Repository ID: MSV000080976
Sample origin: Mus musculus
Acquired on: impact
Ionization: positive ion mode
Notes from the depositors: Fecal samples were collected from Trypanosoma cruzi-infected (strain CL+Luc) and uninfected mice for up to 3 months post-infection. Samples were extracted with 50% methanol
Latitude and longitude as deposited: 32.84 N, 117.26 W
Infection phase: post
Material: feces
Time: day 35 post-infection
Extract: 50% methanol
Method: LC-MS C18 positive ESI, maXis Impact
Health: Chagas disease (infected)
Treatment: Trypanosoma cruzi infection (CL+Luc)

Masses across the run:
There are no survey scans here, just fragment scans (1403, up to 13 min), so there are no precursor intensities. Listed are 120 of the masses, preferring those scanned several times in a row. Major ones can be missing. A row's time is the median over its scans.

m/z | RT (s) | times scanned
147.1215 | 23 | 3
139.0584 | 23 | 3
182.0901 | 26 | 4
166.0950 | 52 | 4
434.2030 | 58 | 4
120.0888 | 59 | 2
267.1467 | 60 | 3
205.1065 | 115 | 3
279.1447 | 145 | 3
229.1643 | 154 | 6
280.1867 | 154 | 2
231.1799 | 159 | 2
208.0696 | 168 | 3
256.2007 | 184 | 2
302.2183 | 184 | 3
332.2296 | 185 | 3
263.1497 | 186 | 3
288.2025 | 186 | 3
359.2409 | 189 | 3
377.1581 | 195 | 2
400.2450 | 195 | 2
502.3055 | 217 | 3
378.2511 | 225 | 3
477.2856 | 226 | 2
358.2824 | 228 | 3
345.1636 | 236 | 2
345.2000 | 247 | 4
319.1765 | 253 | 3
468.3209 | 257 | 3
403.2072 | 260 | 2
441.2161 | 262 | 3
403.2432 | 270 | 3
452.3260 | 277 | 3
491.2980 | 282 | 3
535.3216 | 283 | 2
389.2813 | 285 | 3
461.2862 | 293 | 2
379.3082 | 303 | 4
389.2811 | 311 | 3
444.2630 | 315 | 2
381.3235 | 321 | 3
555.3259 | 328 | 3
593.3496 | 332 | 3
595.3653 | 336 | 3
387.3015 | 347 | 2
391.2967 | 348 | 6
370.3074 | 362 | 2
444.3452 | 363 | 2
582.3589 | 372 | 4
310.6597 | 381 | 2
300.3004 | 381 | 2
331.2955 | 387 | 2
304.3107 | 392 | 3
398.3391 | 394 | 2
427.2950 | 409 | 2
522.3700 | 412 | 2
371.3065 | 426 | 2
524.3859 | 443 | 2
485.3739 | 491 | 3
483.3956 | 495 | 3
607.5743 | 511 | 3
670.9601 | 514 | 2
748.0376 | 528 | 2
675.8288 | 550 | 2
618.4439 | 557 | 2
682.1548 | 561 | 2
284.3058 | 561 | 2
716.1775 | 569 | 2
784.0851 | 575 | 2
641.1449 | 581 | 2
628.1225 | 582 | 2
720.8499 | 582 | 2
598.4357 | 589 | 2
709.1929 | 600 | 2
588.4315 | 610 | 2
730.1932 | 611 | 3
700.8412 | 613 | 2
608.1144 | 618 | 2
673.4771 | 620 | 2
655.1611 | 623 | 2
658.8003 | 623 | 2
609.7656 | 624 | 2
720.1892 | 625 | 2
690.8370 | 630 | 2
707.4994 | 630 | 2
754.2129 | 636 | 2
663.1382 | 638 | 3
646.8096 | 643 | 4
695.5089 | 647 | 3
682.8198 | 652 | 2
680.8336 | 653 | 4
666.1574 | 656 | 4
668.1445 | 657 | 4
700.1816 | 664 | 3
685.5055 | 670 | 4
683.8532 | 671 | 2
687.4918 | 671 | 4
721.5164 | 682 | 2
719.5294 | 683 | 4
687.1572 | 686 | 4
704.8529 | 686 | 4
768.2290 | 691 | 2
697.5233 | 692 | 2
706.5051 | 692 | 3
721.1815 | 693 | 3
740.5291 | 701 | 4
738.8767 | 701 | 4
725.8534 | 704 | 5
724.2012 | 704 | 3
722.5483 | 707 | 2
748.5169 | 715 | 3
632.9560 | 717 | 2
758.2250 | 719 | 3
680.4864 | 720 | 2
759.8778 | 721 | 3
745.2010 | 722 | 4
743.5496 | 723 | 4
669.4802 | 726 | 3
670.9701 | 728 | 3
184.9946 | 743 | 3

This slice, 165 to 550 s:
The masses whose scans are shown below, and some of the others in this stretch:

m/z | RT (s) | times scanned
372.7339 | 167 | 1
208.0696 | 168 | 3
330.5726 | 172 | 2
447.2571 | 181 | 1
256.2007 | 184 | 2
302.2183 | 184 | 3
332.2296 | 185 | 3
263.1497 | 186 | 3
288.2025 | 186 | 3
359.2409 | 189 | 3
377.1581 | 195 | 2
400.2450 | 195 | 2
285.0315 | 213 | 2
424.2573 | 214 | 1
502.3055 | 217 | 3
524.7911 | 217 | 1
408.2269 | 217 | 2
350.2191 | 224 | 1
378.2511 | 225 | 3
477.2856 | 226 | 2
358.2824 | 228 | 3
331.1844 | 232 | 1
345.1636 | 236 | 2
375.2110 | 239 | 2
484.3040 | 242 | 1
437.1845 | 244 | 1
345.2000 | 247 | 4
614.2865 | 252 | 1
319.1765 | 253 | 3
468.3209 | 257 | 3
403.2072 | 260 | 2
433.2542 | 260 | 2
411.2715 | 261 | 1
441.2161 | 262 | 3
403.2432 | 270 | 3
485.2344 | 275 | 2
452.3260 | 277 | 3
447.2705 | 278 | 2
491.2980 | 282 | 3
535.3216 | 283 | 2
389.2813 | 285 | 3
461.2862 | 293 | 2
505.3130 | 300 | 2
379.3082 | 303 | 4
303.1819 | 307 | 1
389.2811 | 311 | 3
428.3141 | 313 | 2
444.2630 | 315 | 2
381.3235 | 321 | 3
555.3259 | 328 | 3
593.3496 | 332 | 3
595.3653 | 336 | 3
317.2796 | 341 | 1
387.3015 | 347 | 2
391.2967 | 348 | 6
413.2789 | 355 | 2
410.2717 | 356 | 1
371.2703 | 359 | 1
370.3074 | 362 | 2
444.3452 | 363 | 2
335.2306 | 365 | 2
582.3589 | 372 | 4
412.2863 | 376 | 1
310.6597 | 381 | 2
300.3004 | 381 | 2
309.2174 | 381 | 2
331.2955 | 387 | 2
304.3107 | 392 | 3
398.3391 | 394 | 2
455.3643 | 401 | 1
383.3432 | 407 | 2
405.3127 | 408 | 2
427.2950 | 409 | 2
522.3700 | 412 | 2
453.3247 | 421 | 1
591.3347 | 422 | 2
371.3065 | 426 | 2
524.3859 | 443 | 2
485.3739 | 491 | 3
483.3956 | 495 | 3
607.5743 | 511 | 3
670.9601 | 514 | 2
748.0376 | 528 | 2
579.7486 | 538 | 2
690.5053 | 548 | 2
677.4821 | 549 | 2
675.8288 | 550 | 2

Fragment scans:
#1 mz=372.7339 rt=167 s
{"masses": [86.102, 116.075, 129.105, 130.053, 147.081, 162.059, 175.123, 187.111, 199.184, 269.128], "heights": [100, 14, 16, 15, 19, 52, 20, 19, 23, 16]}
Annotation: No confident formula. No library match.

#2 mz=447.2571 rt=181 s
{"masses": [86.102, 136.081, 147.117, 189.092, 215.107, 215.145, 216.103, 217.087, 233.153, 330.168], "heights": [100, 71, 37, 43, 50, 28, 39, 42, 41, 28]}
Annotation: No confident formula. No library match.

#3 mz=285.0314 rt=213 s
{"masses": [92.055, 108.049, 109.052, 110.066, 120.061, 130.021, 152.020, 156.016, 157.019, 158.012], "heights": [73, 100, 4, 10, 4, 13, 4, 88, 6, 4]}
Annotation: Formula candidates: C7H14N2O6PS+, score 0.09. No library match.

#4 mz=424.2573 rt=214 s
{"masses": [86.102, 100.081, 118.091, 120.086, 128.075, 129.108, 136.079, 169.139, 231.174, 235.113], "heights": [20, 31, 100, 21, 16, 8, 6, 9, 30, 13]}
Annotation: Best ion formula, uncertain: C20H34N5O5+. This ion alone may not settle the call. Some main peaks are unassigned, so the spectrum may be mixed.

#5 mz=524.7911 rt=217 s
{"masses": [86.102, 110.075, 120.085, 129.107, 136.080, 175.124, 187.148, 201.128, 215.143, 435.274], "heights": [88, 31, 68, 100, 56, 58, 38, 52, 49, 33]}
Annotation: No confident formula. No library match.

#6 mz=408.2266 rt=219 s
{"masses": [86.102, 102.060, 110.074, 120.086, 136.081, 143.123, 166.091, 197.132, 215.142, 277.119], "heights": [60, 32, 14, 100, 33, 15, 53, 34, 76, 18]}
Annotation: No confident formula. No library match.

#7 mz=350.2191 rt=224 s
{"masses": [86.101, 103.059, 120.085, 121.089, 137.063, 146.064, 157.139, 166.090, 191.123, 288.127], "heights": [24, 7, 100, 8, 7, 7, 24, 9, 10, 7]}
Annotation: Best ion formula, uncertain: C20H32NO2S+. This scan alone may not settle the call.
Peaks: 103.059 C5H11S+; 120.085 C5H14NS+; 137.063 C5H13O2S+; 146.064 C6H12NOS+; 166.090 C6H16NO2S+

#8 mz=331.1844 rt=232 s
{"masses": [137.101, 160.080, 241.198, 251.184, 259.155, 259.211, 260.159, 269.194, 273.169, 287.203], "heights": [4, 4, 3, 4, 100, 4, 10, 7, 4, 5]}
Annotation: Formula candidates: C19H27N2OS+, score 0.12. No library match.

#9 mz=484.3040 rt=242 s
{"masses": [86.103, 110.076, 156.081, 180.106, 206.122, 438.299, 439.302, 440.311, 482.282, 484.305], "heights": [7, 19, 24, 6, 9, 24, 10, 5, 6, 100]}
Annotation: Losses from the precursor: CH2O2 to 438.299. No confident formula. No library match.

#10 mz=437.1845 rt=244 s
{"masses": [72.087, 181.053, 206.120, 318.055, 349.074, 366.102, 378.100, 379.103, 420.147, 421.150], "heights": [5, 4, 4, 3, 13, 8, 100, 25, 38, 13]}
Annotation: Formula candidates: C23H25N4O5+, score 0.45. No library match.

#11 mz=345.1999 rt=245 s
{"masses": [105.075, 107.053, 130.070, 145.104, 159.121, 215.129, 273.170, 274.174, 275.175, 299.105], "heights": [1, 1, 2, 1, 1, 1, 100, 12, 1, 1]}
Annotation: Formula candidates: C20H29N2OS+, score 0.13. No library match.

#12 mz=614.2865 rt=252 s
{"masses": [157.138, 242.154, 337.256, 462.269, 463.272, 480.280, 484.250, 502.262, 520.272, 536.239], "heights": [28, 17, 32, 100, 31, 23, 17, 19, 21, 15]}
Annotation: Best ion formula, uncertain: C26H49N2O10S2+. What was isolated is the M+1 isotope of that ion.

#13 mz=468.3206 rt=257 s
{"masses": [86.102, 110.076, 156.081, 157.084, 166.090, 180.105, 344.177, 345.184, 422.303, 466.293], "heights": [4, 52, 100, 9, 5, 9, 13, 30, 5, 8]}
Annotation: Tentatively CCC=CCC=CCC=CCC=CCC=CCCCCCC(=O)NC(Cc1ncc[nH]1)C(=O)O or a related isomer (C28H41N3O3, [M+H]+). This scan alone may not settle the call.
Chance of each structure for C28H41N3O3 [M+H]+: CCC=CCC=CCC=CCC=CCC=CCCCCCC(=O)NC(Cc1ncc[nH]1)C(=O)O: 0.18; none of these: 0.82
Peaks: 156.081 C11H10N+

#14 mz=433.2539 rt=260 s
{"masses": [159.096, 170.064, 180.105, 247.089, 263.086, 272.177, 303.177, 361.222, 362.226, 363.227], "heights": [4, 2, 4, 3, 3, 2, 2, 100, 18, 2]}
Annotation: Formula candidates: C24H37N2O3S+, score 0.23. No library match.

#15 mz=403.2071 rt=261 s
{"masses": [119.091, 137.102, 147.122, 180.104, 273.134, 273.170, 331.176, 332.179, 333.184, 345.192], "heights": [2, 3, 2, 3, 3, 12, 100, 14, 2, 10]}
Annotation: Formula candidates: C22H31N2O3S+, score 0.24. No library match.

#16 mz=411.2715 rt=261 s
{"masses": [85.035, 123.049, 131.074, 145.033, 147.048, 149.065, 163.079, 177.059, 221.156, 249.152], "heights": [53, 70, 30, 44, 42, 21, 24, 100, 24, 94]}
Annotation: No confident formula. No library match.

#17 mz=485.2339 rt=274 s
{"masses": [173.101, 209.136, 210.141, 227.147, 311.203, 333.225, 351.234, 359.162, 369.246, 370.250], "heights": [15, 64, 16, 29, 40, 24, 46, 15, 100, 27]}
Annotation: Best ion formula, uncertain: C24H38O8P+. Some main peaks are unassigned, so the spectrum may be mixed.

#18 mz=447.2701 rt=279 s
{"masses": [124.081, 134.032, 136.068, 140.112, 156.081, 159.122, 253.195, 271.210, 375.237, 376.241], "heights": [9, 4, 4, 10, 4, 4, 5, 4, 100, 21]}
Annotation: Best ion formula, uncertain: C24H40NaO6+. This ion alone may not settle the call. Some main peaks are unassigned, so the spectrum may be mixed.

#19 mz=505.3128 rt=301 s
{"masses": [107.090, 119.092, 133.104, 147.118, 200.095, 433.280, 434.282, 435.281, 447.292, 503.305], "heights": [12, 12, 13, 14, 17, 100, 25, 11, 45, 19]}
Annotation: Fragments with one fitting formula: 147.118 C11H15+. No confident formula. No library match.

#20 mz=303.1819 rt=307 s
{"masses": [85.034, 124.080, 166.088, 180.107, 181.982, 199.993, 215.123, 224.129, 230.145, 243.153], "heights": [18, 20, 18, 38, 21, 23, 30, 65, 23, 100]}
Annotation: No confident formula. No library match.

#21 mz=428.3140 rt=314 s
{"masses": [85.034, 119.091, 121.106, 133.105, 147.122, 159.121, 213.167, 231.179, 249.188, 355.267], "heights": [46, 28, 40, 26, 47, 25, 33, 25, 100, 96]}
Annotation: No confident formula. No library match.

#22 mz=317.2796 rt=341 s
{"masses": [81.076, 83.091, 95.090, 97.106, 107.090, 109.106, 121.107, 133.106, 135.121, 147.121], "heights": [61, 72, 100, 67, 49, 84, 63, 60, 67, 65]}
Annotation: No confident formula. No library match.

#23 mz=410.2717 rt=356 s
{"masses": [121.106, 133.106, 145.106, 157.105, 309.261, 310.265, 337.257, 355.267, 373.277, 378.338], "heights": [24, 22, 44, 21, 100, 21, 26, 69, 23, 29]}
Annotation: Formula candidates: C23H40NO3S+, score 0.09. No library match.

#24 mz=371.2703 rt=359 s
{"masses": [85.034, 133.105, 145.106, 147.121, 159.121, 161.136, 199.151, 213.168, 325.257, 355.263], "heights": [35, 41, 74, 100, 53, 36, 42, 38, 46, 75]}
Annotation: No confident formula. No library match.

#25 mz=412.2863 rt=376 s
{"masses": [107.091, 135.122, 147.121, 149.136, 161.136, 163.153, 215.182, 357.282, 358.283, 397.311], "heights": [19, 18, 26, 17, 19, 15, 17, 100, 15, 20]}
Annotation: Formula candidates: C23H42NO3S+, score 0.14. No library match.

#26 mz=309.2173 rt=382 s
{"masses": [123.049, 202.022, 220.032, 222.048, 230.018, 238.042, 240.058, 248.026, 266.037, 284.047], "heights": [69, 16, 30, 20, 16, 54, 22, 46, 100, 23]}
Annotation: Reads as calcium adduct ion (CaC11H33N4O3+).

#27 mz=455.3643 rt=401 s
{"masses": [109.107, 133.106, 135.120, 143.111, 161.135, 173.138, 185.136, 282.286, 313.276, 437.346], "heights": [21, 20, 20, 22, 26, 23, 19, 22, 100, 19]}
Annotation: No confident formula. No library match.

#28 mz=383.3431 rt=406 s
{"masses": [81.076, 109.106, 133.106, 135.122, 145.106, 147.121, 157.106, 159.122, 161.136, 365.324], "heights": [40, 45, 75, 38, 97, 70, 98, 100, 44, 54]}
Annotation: Best ion formula, uncertain: C26H43N2+. The call may need more than this one scan. Some main peaks are unassigned, so the spectrum may be mixed.

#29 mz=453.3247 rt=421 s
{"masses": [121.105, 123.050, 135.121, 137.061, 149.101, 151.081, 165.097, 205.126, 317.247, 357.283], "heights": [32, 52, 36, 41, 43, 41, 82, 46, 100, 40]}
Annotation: Best ion formula, uncertain: C24H46NaO6+. This scan alone may not settle the call.

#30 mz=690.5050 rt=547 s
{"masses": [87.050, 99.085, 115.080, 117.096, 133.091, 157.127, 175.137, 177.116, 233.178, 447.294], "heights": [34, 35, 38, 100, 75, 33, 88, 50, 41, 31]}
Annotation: Best ion formula, uncertain: C33H72NO13+. The call may need more than this one scan. Some main peaks are unassigned, so the spectrum may be mixed.

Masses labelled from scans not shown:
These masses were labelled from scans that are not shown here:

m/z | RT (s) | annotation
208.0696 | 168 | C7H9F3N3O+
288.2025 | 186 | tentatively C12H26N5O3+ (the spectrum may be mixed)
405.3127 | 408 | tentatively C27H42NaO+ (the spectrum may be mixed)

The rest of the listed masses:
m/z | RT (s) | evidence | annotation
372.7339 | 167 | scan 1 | no label
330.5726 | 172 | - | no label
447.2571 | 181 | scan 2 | no label
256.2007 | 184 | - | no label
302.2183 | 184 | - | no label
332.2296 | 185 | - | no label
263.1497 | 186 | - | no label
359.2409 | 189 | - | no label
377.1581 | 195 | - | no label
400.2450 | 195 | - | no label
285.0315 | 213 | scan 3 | no label
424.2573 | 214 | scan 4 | tentatively C20H34N5O5+ (the spectrum may be mixed)
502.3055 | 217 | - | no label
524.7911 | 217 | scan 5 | no label
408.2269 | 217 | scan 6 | no label
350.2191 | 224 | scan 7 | tentatively C20H32NO2S+
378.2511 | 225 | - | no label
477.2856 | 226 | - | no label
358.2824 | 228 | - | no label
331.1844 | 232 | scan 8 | no label
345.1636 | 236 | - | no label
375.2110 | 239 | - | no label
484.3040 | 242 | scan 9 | no label
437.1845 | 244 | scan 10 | no label
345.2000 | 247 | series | probably an ethoxylated polymer, one of a series with steps of C2H4O
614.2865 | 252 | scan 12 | perhaps an isotope peak of C26H49N2O10S2+
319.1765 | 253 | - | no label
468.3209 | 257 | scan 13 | tentatively CCC=CCC=CCC=CCC=CCC=CCCCCCC(=O)NC(Cc1ncc[nH]1)C(=O)O or an isomer, C28H41N3O3 [M+H]+
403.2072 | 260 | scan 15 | no label
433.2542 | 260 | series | probably an ethoxylated polymer, one of a series with steps of C2H4O
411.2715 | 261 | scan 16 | no label
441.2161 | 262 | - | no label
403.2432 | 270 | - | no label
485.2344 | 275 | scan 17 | tentatively C24H38O8P+ (the spectrum may be mixed)
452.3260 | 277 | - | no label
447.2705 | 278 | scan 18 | tentatively C24H40NaO6+ (the spectrum may be mixed)
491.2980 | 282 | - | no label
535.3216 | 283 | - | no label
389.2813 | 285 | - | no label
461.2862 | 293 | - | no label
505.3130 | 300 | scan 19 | no label
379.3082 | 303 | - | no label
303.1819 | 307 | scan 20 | no label
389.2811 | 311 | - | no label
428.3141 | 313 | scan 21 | no label
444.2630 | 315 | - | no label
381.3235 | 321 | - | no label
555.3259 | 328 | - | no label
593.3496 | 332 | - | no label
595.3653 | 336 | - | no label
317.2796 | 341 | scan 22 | no label
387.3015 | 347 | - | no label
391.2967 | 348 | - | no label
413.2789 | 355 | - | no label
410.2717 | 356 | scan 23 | no label
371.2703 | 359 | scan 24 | no label
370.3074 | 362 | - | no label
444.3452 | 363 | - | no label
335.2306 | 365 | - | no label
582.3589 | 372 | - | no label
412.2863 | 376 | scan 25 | no label
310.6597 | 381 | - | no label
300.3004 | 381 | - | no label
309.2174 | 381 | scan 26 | probably a calcium adduct ion
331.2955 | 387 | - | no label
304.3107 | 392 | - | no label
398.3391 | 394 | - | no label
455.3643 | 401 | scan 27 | no label
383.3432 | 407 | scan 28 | tentatively C26H43N2+ (the spectrum may be mixed)
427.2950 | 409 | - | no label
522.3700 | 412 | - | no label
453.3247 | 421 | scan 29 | tentatively C24H46NaO6+
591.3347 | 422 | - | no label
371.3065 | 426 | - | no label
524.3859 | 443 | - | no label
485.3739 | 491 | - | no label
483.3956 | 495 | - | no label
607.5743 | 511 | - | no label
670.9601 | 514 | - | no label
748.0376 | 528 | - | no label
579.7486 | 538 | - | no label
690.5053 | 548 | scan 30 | tentatively C33H72NO13+ (the spectrum may be mixed)
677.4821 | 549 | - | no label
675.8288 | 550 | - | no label